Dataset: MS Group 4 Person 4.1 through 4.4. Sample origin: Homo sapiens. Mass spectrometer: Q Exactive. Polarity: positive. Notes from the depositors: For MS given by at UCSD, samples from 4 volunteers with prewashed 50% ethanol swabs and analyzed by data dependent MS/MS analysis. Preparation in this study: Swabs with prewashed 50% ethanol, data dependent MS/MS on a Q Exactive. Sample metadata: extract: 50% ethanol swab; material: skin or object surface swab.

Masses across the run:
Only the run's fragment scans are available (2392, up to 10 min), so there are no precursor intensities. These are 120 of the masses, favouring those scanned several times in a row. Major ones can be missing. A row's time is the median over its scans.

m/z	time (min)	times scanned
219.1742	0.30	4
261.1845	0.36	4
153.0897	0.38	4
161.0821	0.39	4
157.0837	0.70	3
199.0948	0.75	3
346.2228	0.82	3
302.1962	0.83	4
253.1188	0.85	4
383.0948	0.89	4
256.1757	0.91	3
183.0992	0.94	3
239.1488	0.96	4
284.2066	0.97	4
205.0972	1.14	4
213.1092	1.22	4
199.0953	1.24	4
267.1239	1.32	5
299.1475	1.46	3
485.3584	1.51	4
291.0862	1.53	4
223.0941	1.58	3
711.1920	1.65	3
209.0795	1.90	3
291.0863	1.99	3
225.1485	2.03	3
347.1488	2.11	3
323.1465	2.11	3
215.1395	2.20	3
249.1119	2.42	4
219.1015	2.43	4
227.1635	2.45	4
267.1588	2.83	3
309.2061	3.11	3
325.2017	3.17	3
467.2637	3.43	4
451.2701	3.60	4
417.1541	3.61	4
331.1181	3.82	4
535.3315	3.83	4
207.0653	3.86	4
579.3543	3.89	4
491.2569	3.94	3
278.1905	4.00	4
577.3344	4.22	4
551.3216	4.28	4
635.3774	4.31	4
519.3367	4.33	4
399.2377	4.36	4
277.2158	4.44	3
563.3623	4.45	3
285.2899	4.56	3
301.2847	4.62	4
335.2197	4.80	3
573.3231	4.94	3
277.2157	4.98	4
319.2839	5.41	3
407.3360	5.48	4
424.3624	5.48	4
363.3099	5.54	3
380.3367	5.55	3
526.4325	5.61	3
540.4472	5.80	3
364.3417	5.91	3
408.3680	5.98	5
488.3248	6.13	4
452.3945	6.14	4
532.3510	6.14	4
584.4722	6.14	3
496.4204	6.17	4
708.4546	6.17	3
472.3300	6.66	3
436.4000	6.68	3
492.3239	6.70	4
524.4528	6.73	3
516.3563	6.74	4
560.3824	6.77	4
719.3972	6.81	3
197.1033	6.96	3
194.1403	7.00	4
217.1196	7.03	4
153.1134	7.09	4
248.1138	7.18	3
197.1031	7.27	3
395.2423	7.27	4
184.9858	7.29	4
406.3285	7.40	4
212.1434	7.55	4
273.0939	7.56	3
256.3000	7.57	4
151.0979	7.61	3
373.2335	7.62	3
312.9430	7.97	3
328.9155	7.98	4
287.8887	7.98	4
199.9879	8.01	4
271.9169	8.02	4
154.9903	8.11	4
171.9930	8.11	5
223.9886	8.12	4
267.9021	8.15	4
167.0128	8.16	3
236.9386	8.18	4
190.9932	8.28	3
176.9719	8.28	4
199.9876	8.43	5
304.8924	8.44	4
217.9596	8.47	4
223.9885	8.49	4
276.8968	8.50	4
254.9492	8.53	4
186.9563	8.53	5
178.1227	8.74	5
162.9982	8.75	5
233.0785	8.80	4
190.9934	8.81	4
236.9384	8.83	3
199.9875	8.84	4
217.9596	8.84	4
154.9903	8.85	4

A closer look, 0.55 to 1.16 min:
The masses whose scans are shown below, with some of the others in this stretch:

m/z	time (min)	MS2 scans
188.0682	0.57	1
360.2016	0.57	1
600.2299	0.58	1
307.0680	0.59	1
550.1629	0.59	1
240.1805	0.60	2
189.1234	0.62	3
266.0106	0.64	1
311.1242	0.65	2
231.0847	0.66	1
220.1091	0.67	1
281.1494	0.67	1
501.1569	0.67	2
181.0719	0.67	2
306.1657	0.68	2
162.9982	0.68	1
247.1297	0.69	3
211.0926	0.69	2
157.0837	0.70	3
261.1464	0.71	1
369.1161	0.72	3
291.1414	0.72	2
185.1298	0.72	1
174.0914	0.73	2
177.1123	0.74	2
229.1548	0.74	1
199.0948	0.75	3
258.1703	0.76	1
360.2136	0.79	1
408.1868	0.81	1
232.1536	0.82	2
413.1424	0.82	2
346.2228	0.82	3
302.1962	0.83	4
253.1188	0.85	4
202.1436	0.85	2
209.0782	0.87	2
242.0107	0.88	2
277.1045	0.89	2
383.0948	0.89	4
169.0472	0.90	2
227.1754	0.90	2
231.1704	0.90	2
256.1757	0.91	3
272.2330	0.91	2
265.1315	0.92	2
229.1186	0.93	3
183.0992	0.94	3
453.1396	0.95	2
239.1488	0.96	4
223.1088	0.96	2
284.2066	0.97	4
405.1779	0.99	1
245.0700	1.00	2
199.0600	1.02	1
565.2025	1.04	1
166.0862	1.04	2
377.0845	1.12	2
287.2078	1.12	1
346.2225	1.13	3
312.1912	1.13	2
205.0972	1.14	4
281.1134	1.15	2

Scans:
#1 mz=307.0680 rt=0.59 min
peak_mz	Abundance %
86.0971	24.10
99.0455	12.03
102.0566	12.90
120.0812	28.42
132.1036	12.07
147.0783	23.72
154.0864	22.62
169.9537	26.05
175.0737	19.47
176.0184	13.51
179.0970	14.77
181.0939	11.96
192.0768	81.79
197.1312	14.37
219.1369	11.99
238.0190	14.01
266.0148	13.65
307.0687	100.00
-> Low-mass fragments fit 154.0864 C8H12NO2+, 120.0812 C8H10N+, 86.0971 C5H12N+.

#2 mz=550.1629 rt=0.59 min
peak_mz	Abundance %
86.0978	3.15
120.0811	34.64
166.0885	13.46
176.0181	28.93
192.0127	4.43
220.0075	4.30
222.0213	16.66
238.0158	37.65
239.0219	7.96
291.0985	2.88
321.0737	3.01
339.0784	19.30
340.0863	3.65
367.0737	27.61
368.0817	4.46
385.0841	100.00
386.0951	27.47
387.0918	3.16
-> Low-mass fragments fit 120.0811 C8H10N+.

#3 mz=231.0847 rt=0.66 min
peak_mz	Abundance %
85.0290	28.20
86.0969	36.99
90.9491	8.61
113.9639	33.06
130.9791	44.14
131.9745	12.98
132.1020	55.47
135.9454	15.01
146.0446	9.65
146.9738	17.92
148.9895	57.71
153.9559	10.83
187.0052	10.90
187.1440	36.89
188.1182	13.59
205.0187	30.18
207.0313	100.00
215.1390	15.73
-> No confident match or formula.

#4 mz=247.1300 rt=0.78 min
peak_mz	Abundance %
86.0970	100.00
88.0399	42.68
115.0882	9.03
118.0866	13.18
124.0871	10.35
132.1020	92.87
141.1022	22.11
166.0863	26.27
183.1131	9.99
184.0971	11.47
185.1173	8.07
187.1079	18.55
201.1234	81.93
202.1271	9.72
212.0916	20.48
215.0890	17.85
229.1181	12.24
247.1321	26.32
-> C10H19N2O5+; most likely C10H18N2O5 as [M+H]+. No structure assigned. Class: Carboxylic acids and derivatives.
Fragment ions: 229.1181 = C10H17N2O4+ (loss of H2O); 212.0916 = C10H14NO4+ (loss of H2O + NH3); 201.1234 = C9H17N2O3+ (loss of CH2O2); 187.1079 = C8H15N2O3+ (loss of C2H4O2); 184.0971 = C9H14NO3+ (loss of CH5NO2); 183.1131 = C9H15N2O2+ (loss of CH2O2 + H2O); 166.0863 = C9H12NO2+; 141.1022 = C7H13N2O+ (loss of C3H6O4); 132.1020 = C6H14NO2+ (loss of C4H5NO3); 118.0866 = C5H12NO2+ (loss of C5H7NO3); 88.0399 = C3H6NO2+ (loss of C7H13NO3); 86.0970 = C5H12N+ (loss of C5H7NO5)

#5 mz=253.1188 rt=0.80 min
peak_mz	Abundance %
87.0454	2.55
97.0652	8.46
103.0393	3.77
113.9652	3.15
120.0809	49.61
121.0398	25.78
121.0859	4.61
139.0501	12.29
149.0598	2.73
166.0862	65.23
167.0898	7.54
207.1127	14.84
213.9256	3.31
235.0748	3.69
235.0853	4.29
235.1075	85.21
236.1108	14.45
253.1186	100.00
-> C12H17N2O4+; most likely C12H16N2O4 as [M+H]+. No structure assigned.
Fragment ions: 253.1186 = precursor; 235.1075 = C12H15N2O3+ (loss of H2O); 207.1127 = C11H15N2O2+ (loss of CH2O2); 166.0862 = C9H12NO2+ (loss of C3H5NO2); 139.0501 = C6H7N2O2+ (loss of C6H10O2); 121.0398 = C6H5N2O+ (loss of C6H12O3); 120.0809 = C8H10N+ (loss of C4H7NO4); 103.0393 = C4H7O3+ (loss of C8H10N2O); 97.0652 = C6H9O+ (loss of C6H8N2O3)

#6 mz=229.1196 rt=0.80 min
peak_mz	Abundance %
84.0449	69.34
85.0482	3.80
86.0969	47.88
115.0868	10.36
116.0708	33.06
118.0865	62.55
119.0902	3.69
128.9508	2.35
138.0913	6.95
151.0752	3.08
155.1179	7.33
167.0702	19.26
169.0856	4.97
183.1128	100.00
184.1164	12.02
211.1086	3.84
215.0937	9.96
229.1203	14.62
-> Tentatively Pyroglutamylvaline, CC(C)C(NC(=O)C1CCC(=O)N1)C(=O)O or a related isomer (C10H16N2O4, [M+H]+). Class: Carboxylic acids and derivatives.
Fragment ions: 229.1203 = precursor; 183.1128 = C9H15N2O2+ (loss of CH2O2); 169.0856 = C9H13O3+ (loss of CH4N2O); 167.0702 = C9H11O3+ (loss of CH6N2O); 155.1179 = C8H15N2O+ (loss of C2H2O3); 138.0913 = C8H12NO+ (loss of C2H5NO3); 118.0865 = C5H12NO2+ (loss of C5H5NO2); 116.0708 = C5H10NO2+ (loss of C5H7NO2); 115.0868 = C5H11N2O+ (loss of C5H6O3); 86.0969 = C5H12N+ (loss of C5H5NO4); 84.0449 = C4H6NO+ (loss of C6H11NO3)

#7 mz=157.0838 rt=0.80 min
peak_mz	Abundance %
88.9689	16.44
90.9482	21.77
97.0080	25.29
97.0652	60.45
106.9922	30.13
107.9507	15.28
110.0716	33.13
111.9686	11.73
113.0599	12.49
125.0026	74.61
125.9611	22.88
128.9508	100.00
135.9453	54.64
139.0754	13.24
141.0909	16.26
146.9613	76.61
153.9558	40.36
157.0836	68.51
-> Ion formula probably C6H14NaO3+. This spectrum alone may not be enough to confirm it. Some main peaks are unassigned, so the spectrum may be mixed.

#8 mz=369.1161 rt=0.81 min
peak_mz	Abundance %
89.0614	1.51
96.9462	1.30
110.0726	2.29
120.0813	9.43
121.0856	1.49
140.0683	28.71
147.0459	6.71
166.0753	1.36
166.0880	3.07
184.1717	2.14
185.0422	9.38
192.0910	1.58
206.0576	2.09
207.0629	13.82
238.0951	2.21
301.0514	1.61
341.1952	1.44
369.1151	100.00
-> Likely magnesium adduct ion: MgC14H22N4O4Cl+.

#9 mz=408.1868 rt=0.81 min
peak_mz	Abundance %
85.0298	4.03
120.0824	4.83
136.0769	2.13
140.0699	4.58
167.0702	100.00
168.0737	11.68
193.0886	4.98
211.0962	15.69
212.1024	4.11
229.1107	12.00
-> Tentatively COc1cc(CC(O)CO)cc(OC)c1OC1OC(CO)C(O)C(O)C1O or a related isomer (C17H26O10, [M+NH4]+).
Fragment ions: 229.1107 = C14H15NO2+•; 211.0962 = C11H15O4+ (loss of C6H15NO6); 167.0702 = C9H11O3+

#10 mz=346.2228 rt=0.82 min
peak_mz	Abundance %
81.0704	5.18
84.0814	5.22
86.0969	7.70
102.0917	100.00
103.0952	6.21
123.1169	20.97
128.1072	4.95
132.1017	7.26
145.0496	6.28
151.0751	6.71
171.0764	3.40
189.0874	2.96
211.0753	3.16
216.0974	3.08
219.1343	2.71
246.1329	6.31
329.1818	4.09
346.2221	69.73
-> C17H32NO6+; most likely C17H31NO6 as [M+H]+. No structure assigned. A better scan would help confirm this.
Fragment ions: 346.2221 = precursor; 246.1329 = C11H20NO5+ (loss of C6H12O); 151.0751 = C9H11O2+; 145.0496 = C6H9O4+; 132.1017 = C6H14NO2+; 128.1072 = C7H14NO+; 123.1169 = C9H15+; 102.0917 = C5H12NO+; 86.0969 = C5H12N+; 84.0814 = C5H10N+; 81.0704 = C6H9+
Possible structures for C17H31NO6 [M+H]+ (probability): 13% CC1(C)CC(OC(=O)CCC(=O)OCCO)CC(C)(C)N1CCO (in silico); 4% CC1(C)CC(OCCOC(=O)CCC(=O)O)CC(C)(C)N1CCO (in silico); 83% not listed

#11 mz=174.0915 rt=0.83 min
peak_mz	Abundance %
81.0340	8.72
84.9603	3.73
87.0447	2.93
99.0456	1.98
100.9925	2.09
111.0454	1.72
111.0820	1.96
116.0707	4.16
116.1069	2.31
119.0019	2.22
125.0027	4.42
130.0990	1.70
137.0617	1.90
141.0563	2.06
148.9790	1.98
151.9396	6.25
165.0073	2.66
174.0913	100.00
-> Ion formula probably C11H12NO+.

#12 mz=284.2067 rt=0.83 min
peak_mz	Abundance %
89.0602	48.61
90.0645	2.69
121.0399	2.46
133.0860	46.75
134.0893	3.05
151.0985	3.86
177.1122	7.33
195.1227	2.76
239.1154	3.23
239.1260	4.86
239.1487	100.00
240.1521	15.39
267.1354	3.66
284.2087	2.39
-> [M+NH4]+ of C12H26O6; best candidate, uncertain: 3,6,9,12,15-Pentaoxaheptadecan-1-ol, CCOCCOCCOCCOCCOCCO. Class: Organooxygen compounds.
Fragment ions: 284.2087 = precursor; 239.1487 = C10H23O6+ (loss of C2H7N); 133.0860 = C6H13O3+; 89.0602 = C4H9O2+
Possible structures for C12H26O6 [M+NH4]+ (probability): 54% 3,6,9,12,15-Pentaoxaheptadecan-1-ol, CCOCCOCCOCCOCCOCCO; 46% not listed

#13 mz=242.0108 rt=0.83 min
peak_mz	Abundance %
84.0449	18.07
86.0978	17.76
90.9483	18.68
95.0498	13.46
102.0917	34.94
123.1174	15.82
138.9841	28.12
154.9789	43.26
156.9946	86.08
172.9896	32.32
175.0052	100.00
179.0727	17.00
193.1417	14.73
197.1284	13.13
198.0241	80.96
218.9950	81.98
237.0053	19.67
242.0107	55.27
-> Likely iron adduct ion: FeC8H12NO4+.

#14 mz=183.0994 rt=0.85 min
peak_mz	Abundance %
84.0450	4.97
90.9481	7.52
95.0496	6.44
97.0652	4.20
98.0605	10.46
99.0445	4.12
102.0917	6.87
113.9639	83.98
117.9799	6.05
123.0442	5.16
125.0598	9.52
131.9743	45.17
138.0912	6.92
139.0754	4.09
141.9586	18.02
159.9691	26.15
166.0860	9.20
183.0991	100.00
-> Ion formula probably C6H11N6O+. A better scan would help confirm this. Some main peaks are unassigned, so the spectrum may be mixed.

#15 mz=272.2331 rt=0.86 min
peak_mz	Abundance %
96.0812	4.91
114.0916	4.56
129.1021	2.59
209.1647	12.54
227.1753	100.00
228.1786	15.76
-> Candidate ion formulas, none certain: C14H30N3O2+, score 0.68. Top candidate: [M+H]+ of C14H29N3O2. Under C14H30N3O2+: fragments: 227.1753 C12H23N2O2+, 209.1647 C12H21N2O+, 114.0916 C6H12NO+, 96.0812 C6H10N+. Precursor loses C2H7N to 227.1753.

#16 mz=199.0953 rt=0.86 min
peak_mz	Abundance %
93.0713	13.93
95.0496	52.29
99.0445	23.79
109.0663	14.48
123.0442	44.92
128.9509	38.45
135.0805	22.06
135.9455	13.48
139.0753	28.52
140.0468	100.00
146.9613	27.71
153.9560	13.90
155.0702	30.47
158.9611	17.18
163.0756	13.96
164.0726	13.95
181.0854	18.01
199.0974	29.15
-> Precursor loses H2O to 181.0854, 2 H2O to 163.0756, C2H4O2 to 139.0753, CH2O2 + H2O to 135.0805. Low-mass fragments fit 155.0702 C8H11O3+, 135.0805 C9H11O+, 123.0442 C7H7O2+, 99.0445 C5H7O2+, 95.0496 C6H7O+.

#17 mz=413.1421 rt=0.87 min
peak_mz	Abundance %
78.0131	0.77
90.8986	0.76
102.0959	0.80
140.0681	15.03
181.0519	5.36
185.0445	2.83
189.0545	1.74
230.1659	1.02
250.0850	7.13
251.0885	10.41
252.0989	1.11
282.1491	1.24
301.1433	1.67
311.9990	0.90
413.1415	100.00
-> Appears at about the same time as scan 9, and the two masses fit one molecule, C17H26O10, as [M+NH4]+ there and [M+Na]+ here. That would make the ion C17H26NaO10+.

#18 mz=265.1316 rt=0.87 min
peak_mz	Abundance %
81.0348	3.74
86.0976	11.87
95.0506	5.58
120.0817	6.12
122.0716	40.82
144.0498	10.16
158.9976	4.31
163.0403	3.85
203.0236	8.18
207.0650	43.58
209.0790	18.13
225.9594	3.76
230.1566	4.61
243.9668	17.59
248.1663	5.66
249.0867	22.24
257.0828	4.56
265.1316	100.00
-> Ion formula probably C12H22KN2O2+. This ion alone may not settle the call.

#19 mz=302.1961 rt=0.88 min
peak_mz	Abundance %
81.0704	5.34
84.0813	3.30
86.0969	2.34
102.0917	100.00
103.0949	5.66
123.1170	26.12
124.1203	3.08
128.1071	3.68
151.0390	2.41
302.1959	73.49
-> [M+H]+ of C15H27NO5; best candidate, uncertain: CC1(C)CC(OC(=O)CCC(=O)O)CC(C)(C)N1CCO.
Fragment ions: 302.1959 = precursor; 123.1170 = C9H15+ (loss of C6H13NO5); 102.0917 = C5H12NO+; 81.0704 = C6H9+
Possible structures for C15H27NO5 [M+H]+ (probability): 66% CC1(C)CC(OC(=O)CCC(=O)O)CC(C)(C)N1CCO; 5% CC1(C)CC(O)CC(C)(C)N1CCOC(=O)CCC(=O)O; 4% CCON1C(C)(C)CC(OC(=O)CCC(=O)O)CC1(C)C; 3% CC(O)N1C(C)(C)CC(OC(=O)CCC(=O)O)CC1(C)C; 22% not listed

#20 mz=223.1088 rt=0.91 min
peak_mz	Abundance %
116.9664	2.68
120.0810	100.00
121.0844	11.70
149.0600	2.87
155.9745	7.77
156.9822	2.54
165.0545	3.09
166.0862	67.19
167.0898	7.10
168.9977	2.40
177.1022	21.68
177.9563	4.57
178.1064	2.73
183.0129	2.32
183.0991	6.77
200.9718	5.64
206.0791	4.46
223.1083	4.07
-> Tentatively Glycyl-phenylalanine, NCC(=O)NC(Cc1ccccc1)C(=O)O or a related isomer (C11H14N2O3, [M+H]+).
Fragment ions: 223.1083 = precursor; 177.1022 = C10H13N2O+ (loss of CH2O2); 166.0862 = C9H12NO2+ (loss of C2H3NO); 120.0810 = C8H10N+ (loss of C3H5NO3)
Possible structures for C11H14N2O3 [M+H]+ (probability): 11% Glycyl-phenylalanine, NCC(=O)NC(Cc1ccccc1)C(=O)O; 89% not listed

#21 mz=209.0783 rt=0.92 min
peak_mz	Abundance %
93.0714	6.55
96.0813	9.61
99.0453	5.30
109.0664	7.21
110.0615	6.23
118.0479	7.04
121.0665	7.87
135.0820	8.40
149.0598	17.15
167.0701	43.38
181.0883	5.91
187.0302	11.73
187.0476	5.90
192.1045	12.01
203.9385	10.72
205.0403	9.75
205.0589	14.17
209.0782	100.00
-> Ion formula probably C9H14NaO4+. A better scan would help confirm this.

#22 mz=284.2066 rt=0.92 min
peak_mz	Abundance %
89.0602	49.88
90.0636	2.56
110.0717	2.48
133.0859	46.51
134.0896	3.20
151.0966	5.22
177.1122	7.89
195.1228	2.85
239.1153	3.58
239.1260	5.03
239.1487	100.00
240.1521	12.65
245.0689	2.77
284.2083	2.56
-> [M+NH4]+ of C12H26O6; best candidate, uncertain: 3,6,9,12,15-Pentaoxaheptadecan-1-ol, CCOCCOCCOCCOCCOCCO. Class: Organooxygen compounds.
Fragment ions: 284.2083 = precursor; 239.1487 = C10H23O6+ (loss of C2H7N); 151.0966 = C6H15O4+ (loss of C6H15NO2); 133.0859 = C6H13O3+; 89.0602 = C4H9O2+
Possible structures for C12H26O6 [M+NH4]+ (probability): 54% 3,6,9,12,15-Pentaoxaheptadecan-1-ol, CCOCCOCCOCCOCCOCCO; 46% not listed

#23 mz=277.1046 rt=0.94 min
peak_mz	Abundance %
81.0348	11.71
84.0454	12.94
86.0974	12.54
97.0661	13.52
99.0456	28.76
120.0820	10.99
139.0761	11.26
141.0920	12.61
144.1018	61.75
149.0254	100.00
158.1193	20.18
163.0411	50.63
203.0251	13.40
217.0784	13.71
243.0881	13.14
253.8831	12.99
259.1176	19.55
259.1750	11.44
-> Low-mass fragments fit 144.1018 C7H14NO2+, 139.0761 C8H11O2+.

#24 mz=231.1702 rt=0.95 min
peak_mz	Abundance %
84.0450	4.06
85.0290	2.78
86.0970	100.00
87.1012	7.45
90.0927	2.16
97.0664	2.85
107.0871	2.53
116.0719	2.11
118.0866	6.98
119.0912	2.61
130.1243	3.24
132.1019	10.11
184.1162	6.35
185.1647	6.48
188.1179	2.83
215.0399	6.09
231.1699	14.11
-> C11H23N2O3+; most likely C11H22N2O3 as [M+H]+. No structure assigned. Class: Carboxylic acids and derivatives. A better scan would help confirm this.
Fragment ions: 231.1699 = precursor; 185.1647 = C10H21N2O+ (loss of CH2O2); 132.1019 = C6H14NO2+ (loss of C5H9NO); 118.0866 = C5H12NO2+ (loss of C6H11NO); 86.0970 = C5H12N+ (loss of C6H11NO3); 84.0450 = C4H6NO+ (loss of C7H17NO2)

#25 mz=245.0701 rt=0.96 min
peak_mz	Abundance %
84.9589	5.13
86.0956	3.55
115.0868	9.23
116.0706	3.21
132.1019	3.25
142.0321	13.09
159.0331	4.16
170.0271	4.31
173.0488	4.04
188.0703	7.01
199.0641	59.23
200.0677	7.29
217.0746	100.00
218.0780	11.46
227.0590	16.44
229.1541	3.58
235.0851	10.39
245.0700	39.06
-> Likely metal adduct ion.

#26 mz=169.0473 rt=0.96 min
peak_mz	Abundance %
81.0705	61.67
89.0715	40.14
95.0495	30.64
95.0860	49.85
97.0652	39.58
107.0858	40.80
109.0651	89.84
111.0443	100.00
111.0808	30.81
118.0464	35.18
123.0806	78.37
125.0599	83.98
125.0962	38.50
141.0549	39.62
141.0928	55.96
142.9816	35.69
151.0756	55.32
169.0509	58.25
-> Low-mass fragments fit 97.0652 C6H9O+, 89.0715 C3H9N2O+.

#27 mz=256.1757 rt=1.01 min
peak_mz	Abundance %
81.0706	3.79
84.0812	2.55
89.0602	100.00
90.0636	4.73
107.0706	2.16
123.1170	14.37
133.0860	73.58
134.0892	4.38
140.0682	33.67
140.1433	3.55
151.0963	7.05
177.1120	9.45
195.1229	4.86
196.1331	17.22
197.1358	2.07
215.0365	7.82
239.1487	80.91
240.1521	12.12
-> Likely pentaethylene glycol, OCCOCCOCCOCCOCCO (C10H22O6, [M+NH4]+). Class: Organooxygen compounds.
Fragment ions: 239.1487 = C10H23O6+ (loss of NH3); 195.1229 = C8H19O5+ (piece *OCCOCCOCCOCCO); 177.1120 = C8H17O4+ (piece *CCOCCOCCOCCO); 151.0963 = C6H15O4+ (piece *OCCOCCOCCO); 133.0860 = C6H13O3+ (piece *CCOCCOCCO); 123.1170 = C9H15+; 89.0602 = C4H9O2+ (piece *CCOCCO)
Possible structures for C10H22O6 [M+NH4]+ (probability): 81% pentaethylene glycol, OCCOCCOCCOCCOCCO; 19% not listed

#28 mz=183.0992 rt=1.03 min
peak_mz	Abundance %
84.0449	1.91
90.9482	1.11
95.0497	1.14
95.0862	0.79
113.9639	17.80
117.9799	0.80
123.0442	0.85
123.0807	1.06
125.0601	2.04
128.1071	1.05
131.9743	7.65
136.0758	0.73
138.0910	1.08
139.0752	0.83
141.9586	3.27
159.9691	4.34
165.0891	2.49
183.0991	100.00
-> Ion formula probably C6H11N6O+. A better scan would help confirm this.

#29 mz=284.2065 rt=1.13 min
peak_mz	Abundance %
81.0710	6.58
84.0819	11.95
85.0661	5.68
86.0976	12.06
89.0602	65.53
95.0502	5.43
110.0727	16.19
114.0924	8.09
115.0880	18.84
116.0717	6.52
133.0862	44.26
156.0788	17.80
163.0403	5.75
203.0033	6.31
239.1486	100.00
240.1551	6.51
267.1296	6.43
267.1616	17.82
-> C12H30NO6+; most likely C12H26O6 as [M+NH4]+. No structure assigned. Class: Organooxygen compounds. A better scan would help confirm this.
Fragment ions: 239.1486 = C10H23O6+ (loss of C2H7N); 133.0862 = C6H13O3+; 95.0502 = C6H7O+; 89.0602 = C4H9O2+
Possible structures for C12H26O6 [M+NH4]+ (probability): 49% 3,6,9,12,15-Pentaoxaheptadecan-1-ol, CCOCCOCCOCCOCCOCCO; 51% not listed

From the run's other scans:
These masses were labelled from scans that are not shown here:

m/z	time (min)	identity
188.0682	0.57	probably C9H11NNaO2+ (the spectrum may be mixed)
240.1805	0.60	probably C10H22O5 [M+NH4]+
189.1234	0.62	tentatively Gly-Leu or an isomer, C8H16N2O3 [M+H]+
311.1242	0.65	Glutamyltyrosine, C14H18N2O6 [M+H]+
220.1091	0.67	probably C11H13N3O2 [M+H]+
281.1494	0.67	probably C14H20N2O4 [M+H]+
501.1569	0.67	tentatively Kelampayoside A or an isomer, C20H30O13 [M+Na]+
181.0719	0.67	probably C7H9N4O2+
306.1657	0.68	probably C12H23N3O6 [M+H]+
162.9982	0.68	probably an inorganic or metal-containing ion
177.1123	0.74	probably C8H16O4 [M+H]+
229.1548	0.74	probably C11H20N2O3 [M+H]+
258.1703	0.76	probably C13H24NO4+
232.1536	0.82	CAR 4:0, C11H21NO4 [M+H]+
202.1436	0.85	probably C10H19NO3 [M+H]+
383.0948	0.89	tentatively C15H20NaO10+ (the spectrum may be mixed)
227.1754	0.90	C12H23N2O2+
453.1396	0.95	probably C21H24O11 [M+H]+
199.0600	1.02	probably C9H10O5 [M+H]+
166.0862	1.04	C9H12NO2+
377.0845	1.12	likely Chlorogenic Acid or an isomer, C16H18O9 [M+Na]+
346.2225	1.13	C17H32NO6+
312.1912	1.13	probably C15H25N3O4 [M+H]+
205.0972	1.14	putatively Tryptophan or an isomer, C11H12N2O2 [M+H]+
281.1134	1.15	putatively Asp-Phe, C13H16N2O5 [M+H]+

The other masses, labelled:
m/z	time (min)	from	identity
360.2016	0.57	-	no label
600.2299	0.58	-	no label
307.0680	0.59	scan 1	no label
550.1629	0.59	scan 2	no label
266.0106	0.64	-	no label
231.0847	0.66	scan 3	no label
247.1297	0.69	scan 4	probably C10H18N2O5 [M+H]+
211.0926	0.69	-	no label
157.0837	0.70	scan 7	tentatively C6H14NaO3+ (the spectrum may be mixed)
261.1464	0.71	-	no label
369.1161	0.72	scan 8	probably a magnesium adduct ion
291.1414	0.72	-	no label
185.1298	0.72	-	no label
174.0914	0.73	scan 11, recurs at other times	tentatively C11H12NO+ (perhaps background, or a peak's tail)
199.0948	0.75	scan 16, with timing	probably [M+Na]+ of the molecule that gives 177.1123 (C8H16O4)
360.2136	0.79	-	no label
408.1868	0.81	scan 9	tentatively COc1cc(CC(O)CO)cc(OC)c1OC1OC(CO)C(O)C(O)C1O or an isomer, C17H26O10 [M+NH4]+
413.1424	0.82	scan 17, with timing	probably [M+Na]+ of the molecule that gives 408.1868 (tentatively COc1cc(CC(O)CO)cc(OC)c1OC1OC(CO)C(O)C(O)C1O or an isomer)
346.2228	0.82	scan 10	probably C17H31NO6 [M+H]+
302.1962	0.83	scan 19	tentatively CC1(C)CC(OC(=O)CCC(=O)O)CC(C)(C)N1CCO, C15H27NO5 [M+H]+, usually a lab contaminant
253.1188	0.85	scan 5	probably C12H16N2O4 [M+H]+
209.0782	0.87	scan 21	tentatively C9H14NaO4+
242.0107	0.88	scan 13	probably an iron adduct ion
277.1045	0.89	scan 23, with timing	probably [M+K]+ of the molecule that gives 256.1757 (likely pentaethylene glycol), usually a lab contaminant
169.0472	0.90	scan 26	no label
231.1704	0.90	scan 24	probably C11H22N2O3 [M+H]+
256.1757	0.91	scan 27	likely pentaethylene glycol, C10H22O6 [M+NH4]+, usually a lab contaminant
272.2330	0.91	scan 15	no label
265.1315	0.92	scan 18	tentatively C12H22KN2O2+
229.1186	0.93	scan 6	tentatively Pyroglutamylvaline or an isomer, C10H16N2O4 [M+H]+
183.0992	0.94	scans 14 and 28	tentatively C6H11N6O+ (the spectrum may be mixed)
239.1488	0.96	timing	probably [M+H]+ of the molecule that gives 256.1757 (likely pentaethylene glycol), usually a lab contaminant
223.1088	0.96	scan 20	tentatively Glycyl-phenylalanine or an isomer, C11H14N2O3 [M+H]+
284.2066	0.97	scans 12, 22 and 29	tentatively 3,6,9,12,15-Pentaoxaheptadecan-1-ol, C12H26O6 [M+NH4]+, usually a lab contaminant
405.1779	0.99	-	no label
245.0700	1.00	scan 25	probably a metal adduct ion
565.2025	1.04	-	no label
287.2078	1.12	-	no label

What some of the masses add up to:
- At 0.74 min, 2 masses probably come from one molecule, C8H16O4: 177.1123 [M+H]+ and 199.0948 [M+Na]+.
- At 0.81 min, 2 masses probably come from one molecule, tentatively COc1cc(CC(O)CO)cc(OC)c1OC1OC(CO)C(O)C(O)C1O or an isomer (C17H26O10): 408.1868 [M+NH4]+ and 413.1424 [M+Na]+.
- At 0.91 min, 3 masses probably come from one molecule, likely pentaethylene glycol (C10H22O6), usually a lab contaminant: 256.1757 [M+NH4]+, 239.1488 [M+H]+ and 277.1045 [M+K]+.